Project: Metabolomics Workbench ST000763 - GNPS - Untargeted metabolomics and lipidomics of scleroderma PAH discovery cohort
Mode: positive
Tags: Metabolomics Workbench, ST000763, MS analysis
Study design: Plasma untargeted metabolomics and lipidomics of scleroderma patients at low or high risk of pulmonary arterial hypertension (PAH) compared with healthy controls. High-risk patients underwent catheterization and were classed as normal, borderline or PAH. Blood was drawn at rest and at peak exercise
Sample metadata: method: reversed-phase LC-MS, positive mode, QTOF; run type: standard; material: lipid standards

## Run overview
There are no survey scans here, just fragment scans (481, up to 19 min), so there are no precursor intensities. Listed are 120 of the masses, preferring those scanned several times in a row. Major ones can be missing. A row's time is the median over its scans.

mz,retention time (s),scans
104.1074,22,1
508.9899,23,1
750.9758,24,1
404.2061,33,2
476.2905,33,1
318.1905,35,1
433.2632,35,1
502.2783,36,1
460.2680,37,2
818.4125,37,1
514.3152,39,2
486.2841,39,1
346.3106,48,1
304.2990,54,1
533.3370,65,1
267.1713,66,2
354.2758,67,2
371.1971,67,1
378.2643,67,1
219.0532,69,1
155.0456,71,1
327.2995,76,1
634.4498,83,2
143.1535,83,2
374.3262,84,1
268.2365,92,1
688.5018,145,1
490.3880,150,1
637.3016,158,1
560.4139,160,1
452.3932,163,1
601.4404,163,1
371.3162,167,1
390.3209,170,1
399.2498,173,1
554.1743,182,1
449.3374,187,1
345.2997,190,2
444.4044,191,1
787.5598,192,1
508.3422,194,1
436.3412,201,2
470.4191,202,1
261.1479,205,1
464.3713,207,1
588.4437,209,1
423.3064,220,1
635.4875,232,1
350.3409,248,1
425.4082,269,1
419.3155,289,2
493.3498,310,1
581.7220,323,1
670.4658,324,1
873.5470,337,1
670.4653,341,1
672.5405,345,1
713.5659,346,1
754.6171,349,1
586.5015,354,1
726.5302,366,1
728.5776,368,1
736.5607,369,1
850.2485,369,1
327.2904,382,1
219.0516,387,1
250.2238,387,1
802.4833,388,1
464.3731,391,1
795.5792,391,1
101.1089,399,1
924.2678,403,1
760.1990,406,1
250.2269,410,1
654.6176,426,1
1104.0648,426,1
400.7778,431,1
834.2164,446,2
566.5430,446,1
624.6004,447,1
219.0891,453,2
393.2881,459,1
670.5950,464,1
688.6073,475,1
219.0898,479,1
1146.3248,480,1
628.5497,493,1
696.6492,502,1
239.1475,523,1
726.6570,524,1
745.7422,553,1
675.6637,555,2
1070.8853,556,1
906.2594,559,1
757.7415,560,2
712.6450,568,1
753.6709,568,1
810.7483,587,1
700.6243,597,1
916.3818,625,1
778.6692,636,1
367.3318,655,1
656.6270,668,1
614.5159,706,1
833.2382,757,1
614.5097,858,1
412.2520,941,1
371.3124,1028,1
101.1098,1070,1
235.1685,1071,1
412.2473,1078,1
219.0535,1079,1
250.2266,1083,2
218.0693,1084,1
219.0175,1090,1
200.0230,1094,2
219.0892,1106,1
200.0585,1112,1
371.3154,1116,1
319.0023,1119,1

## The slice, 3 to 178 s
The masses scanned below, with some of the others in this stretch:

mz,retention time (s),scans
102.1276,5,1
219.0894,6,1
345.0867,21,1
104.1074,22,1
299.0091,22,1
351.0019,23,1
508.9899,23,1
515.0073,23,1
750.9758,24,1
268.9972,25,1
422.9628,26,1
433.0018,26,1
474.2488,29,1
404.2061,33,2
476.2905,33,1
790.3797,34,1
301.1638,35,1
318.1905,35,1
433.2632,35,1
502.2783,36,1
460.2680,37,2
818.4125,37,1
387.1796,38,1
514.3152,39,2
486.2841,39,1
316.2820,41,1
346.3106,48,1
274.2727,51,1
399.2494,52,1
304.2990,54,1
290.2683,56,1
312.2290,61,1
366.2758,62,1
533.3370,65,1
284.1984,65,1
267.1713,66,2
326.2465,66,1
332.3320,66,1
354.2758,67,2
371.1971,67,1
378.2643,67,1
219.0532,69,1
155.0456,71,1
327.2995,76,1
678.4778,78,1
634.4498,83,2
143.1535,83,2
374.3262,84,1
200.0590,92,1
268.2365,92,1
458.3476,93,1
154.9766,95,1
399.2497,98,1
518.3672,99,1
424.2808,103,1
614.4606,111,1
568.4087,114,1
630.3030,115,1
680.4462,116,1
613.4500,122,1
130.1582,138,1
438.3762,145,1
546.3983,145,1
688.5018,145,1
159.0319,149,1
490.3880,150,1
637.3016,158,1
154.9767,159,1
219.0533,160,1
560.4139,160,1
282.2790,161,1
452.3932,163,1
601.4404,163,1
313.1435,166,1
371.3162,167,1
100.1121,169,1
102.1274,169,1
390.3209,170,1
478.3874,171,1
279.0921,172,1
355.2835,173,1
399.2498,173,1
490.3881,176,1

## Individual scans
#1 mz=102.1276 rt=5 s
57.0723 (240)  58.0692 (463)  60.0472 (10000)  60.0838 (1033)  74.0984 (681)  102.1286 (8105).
Best ion formula, uncertain: C6H16N+.

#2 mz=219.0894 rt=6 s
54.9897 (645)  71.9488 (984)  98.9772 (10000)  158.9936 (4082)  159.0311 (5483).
Likely metal adduct ion.

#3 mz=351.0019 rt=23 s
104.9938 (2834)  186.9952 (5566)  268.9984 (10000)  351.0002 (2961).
Probably not a sample metabolite as such: salt cluster ion, C8H12O8Na5+.

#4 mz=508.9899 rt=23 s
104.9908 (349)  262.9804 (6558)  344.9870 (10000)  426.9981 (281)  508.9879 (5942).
Likely inorganic or metal-containing ion.

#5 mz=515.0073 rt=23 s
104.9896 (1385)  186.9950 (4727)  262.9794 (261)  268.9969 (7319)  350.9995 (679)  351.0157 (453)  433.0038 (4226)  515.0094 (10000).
Probably not a sample metabolite as such: salt cluster ion, C12H18O12Na7+.

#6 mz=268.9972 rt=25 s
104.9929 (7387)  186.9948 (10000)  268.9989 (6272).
Probably not a sample metabolite as such: salt cluster ion, C6H9O6Na4+.

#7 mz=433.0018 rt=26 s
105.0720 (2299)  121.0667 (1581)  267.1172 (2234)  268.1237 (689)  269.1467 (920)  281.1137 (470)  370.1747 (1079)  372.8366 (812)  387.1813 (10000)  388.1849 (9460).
Probably not a sample metabolite as such: salt cluster ion, C10H15O10Na6+. A better scan would help confirm this.

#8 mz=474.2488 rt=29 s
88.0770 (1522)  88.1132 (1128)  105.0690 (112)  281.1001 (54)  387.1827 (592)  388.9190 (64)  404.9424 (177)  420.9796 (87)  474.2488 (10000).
Fragments: 88.1132 C5H14N+, 88.0770 C4H10NO+. Likely formula C27H31N5O3 ([M+H]+, ion C27H32N5O3+).

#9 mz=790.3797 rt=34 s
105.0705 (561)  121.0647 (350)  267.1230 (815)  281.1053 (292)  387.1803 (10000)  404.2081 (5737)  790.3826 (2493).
[2M+NH4]+ of C22H26O6; best candidate, uncertain: Cc1ccc(C2OC3COC(c4ccc(C)cc4)OC3C(C(O)CO)O2)cc1. This ion alone may not settle the call.

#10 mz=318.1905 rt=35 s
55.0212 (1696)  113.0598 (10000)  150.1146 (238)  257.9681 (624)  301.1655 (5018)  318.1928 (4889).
Precursor loses NH3 to 301.1655. Formula candidates: C15H28NO6+, score 0.84. Assuming C15H28NO6+: peaks explained: 301.1655 C15H25O6+, 113.0598 C6H9O2+.

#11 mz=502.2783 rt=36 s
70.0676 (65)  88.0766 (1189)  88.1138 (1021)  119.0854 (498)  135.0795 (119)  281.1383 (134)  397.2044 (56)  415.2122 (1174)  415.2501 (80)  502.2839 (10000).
Fragments with one fitting formula: 119.0854 C9H11+, 88.0766 C4H10NO+.

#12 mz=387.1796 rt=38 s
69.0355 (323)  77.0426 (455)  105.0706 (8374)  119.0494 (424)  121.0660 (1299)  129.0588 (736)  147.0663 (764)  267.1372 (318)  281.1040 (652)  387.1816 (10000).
Elutes with scan 9, and together they fit one molecule, C22H26O6, as [2M+NH4]+ there and [M+H]+ here. Fragment formulas: 121.0660 C8H9O+, 105.0706 C8H9+. [M+H]+ of C22H26O6; best candidate, uncertain: Cc1ccc(C2OC3COC(c4ccc(C)cc4)OC3C(C(O)CO)O2)cc1.
Candidates for C22H26O6 [M+H]+, with the chance of each: Cc1ccc(C2OC3COC(c4ccc(C)cc4)OC3C(C(O)CO)O2)cc1, p=61%; Cc1ccc(COC2OC3COC(c4ccc(C)cc4)OC3C(O)C2O)cc1, p=5%; something else, p=34%

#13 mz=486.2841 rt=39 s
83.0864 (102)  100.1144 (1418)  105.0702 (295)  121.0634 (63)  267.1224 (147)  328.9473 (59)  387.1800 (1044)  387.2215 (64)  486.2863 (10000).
Fragments with one fitting formula: 105.0702 C8H9+, 83.0864 C6H11+.

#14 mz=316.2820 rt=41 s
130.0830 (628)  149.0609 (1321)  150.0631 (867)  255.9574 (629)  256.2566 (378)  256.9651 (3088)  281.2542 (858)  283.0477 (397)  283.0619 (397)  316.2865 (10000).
Best ion formula, uncertain: C18H38NO3+. A better scan would help confirm this.

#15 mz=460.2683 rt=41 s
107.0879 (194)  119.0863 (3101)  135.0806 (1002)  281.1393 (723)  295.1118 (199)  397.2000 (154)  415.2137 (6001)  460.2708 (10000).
Precursor loses C2H7N to 415.2137. Fragment formulas: 415.2137 C24H31O6+, 119.0863 C9H11+. Best ion formula, uncertain: C26H38NO6+.

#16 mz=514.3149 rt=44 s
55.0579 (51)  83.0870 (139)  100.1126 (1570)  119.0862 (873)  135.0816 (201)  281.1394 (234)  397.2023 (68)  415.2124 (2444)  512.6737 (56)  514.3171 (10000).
Fragments with one fitting formula: 135.0816 C9H11O+, 119.0862 C9H11+, 100.1126 C6H14N+. Formula candidates: C30H44NO6+, score 0.44.

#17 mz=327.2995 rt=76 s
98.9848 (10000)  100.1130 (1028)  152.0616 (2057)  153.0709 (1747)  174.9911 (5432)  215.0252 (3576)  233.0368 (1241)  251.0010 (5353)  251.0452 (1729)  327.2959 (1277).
Fragments with one fitting formula: 100.1130 C6H14N+.

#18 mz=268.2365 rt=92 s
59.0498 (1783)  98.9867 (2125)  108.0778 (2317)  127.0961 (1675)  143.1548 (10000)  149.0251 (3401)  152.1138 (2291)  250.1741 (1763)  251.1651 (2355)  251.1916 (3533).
Fragments with one fitting formula: 143.1548 C8H19N2+, 59.0498 C3H7O+.

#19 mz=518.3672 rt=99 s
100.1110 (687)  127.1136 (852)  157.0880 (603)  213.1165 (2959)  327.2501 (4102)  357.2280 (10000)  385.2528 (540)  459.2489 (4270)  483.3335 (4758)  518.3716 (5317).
Precursor loses H2O + NH3 to 483.3335. Assigned product ions: 483.3335 C27H47O7+, 357.2280 C19H33O6+. Best ion formula, uncertain: C27H52NO8+. Likely class: Glycerolipids.

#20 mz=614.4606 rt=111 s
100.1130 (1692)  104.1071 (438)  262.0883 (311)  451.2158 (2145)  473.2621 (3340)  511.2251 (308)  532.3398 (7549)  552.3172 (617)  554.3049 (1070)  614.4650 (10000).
Fragments with one fitting formula: 104.1071 C5H14NO+, 100.1130 C6H14N+.

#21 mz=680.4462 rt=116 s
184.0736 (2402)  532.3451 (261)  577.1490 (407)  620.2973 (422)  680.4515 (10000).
Probably PS 28:0, C34H66NO10P, as [M+H]+.

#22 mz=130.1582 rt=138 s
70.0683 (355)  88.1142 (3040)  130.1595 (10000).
Best ion formula, uncertain: C8H20N+. A better scan would help confirm this.

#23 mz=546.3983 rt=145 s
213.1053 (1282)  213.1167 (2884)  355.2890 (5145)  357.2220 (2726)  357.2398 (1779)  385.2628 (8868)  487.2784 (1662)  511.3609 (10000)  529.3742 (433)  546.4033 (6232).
Precursor loses H2O + NH3 to 511.3609. Best ion formula, uncertain: C29H56NO8+. This spectrum alone may not be enough to confirm it.

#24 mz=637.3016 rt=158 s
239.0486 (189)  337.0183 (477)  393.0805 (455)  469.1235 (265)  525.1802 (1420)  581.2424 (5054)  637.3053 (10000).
Precursor loses C4H8 to 581.2424. Best ion formula, uncertain: C33H51O8P2+. This ion alone may not settle the call.

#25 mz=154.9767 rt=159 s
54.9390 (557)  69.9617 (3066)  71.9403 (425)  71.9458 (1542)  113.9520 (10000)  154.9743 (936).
Likely inorganic or metal-containing ion.

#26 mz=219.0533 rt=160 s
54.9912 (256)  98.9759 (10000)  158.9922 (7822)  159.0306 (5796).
Likely metal adduct ion.

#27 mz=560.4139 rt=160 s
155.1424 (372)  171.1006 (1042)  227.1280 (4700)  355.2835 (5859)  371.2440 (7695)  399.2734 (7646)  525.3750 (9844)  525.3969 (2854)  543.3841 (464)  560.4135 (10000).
Precursor loses H2O + NH3 to 525.3750. Assigned ions: 399.2734 C22H39O6+, 371.2440 C20H35O6+, 355.2835 C21H39O4+, 227.1280 C12H19O4+, 171.1006 C9H15O3+. Composition C30H58NO8+; not identified further. Likely class: Glycerolipids.

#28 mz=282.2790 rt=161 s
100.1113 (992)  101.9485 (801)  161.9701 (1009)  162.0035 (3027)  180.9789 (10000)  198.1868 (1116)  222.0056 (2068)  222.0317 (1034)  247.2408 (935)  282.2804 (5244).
Likely formula C18H35NO ([M+H]+, ion C18H36NO+). Much of the strong signal is not assigned to this ion.

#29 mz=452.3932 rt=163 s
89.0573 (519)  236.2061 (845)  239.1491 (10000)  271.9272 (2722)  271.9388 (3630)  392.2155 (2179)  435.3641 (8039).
Composition C24H54NO6+; not identified further. A better scan would help confirm this.

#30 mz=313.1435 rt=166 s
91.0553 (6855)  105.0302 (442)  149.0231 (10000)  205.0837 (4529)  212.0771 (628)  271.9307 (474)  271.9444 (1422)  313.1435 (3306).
Peaks explained: 149.0231 C8H5O3+, 91.0553 C7H7+. Likely Benzyl butyl phthalate, CCCCOC(=O)c1ccccc1C(=O)OCc1ccccc1 or a close isomer (C19H20O4, [M+H]+). Likely class: Benzene and substituted derivatives.
Candidates for C19H20O4 [M+H]+, with the chance of each: Benzyl butyl phthalate, CCCCOC(=O)c1ccccc1C(=O)OCc1ccccc1, p=44%; something else, p=56%

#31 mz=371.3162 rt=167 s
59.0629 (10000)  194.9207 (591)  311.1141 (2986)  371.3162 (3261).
Best ion formula, uncertain: C22H43O4+. A better scan would help confirm this.

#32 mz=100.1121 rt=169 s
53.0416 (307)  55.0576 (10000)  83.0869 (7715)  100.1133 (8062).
Precursor loses NH3 to 83.0869. Composition C6H14N+; not identified further.

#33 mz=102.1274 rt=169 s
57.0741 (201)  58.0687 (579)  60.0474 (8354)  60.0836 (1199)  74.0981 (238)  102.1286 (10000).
Best ion formula, uncertain: C6H16N+.

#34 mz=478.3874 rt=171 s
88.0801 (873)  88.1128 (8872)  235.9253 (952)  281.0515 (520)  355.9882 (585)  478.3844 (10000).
Fragments with one fitting formula: 88.1128 C5H14N+. Formula candidates: C29H52NO4+, score 0.18.

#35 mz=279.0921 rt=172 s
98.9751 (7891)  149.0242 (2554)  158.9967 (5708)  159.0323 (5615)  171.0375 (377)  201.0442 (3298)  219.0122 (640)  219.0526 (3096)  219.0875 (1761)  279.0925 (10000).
Likely metal adduct ion.

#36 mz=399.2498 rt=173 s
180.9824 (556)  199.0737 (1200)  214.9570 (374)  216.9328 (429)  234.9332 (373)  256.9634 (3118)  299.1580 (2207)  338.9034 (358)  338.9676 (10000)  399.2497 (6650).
Best ion formula, uncertain: C18H40O7P+. Much of the strong signal is not assigned to this ion.

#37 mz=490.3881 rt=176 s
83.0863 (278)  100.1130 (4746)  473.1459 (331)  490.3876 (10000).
Best ion formula, uncertain: C30H52NO4+. A better scan would help confirm this.

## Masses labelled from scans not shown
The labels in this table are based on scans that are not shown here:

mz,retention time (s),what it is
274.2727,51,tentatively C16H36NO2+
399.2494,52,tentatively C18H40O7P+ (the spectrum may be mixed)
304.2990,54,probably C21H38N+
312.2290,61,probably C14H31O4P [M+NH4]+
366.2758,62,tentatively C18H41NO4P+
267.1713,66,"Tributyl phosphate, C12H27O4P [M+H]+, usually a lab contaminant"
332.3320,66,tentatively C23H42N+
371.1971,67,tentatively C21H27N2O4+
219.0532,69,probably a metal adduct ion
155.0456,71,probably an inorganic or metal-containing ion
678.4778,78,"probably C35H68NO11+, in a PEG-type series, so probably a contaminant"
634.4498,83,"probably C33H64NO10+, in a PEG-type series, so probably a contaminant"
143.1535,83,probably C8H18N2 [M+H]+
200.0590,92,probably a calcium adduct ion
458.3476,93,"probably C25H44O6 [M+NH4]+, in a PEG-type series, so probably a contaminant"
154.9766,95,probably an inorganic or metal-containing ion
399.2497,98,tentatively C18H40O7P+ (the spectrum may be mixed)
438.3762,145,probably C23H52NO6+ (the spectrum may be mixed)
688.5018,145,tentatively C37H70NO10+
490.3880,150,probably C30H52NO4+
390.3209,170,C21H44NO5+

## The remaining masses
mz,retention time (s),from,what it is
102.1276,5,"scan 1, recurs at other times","tentatively C6H16N+ (perhaps background, or a peak's tail)"
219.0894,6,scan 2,probably a metal adduct ion
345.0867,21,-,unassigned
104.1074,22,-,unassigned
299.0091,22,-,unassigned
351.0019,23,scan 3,probably a salt cluster ion
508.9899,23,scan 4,probably an inorganic or metal-containing ion
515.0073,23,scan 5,probably a salt cluster ion
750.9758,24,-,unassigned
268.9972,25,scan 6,probably a salt cluster ion
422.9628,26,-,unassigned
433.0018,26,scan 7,probably a salt cluster ion
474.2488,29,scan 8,probably C27H31N5O3 [M+H]+
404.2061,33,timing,probably [M+NH4]+ of the molecule that gives 387.1796 (C22H26O6)
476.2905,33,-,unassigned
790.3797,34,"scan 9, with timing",probably [2M+NH4]+ of the molecule that gives 387.1796 (C22H26O6)
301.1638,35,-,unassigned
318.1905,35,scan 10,unassigned
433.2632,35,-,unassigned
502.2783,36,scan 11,unassigned
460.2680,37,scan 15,tentatively C26H38NO6+
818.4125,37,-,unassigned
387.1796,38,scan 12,"tentatively Cc1ccc(C2OC3COC(c4ccc(C)cc4)OC3C(C(O)CO)O2)cc1, C22H26O6 [M+H]+"
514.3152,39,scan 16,unassigned
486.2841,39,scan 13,unassigned
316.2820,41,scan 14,tentatively C18H38NO3+
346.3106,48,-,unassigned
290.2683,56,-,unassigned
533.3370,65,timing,"probably [2M+H]+ of the molecule that gives 267.1713 (Tributyl phosphate), usually a lab contaminant"
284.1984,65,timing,"probably [M+NH4]+ of the molecule that gives 267.1713 (Tributyl phosphate), usually a lab contaminant"
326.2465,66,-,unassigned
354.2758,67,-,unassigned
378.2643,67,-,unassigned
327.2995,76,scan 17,unassigned
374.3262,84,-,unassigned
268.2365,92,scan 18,unassigned
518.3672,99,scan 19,tentatively C27H52NO8+
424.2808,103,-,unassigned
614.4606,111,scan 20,unassigned
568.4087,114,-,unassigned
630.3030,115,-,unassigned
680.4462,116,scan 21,"likely PS 28:0, C34H66NO10P [M+H]+"
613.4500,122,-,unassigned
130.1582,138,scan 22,tentatively C8H20N+
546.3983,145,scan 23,tentatively C29H56NO8+
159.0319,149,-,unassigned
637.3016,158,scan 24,tentatively C33H51O8P2+
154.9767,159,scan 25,probably an inorganic or metal-containing ion
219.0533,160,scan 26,probably a metal adduct ion
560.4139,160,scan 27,C30H58NO8+
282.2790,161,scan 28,probably C18H35NO [M+H]+ (the spectrum may be mixed)
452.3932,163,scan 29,probably C24H54NO6+
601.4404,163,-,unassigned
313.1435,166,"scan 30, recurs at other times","likely Benzyl butyl phthalate or an isomer, C19H20O4 [M+H]+, usually a lab contaminant (perhaps background, or a peak's tail)"
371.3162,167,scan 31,tentatively C22H43O4+
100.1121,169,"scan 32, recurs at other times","probably C6H14N+ (perhaps background, or a peak's tail)"
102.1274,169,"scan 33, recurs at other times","tentatively C6H16N+ (perhaps background, or a peak's tail)"
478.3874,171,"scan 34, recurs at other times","unassigned (perhaps background, or a peak's tail)"
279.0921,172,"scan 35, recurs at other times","probably a metal adduct ion (perhaps background, or a peak's tail)"
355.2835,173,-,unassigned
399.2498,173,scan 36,tentatively C18H40O7P+ (the spectrum may be mixed)
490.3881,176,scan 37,tentatively C30H52NO4+

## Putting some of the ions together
- At 38 s, 3 masses probably come from one molecule, tentatively Cc1ccc(C2OC3COC(c4ccc(C)cc4)OC3C(C(O)CO)O2)cc1 (C22H26O6): 387.1796 [M+H]+, 404.2061 [M+NH4]+ and 790.3797 [2M+NH4]+.
- At 66 s, 3 masses probably come from one molecule, Tributyl phosphate (C12H27O4P), usually a lab contaminant: 267.1713 [M+H]+, 284.1984 [M+NH4]+ and 533.3370 [2M+H]+.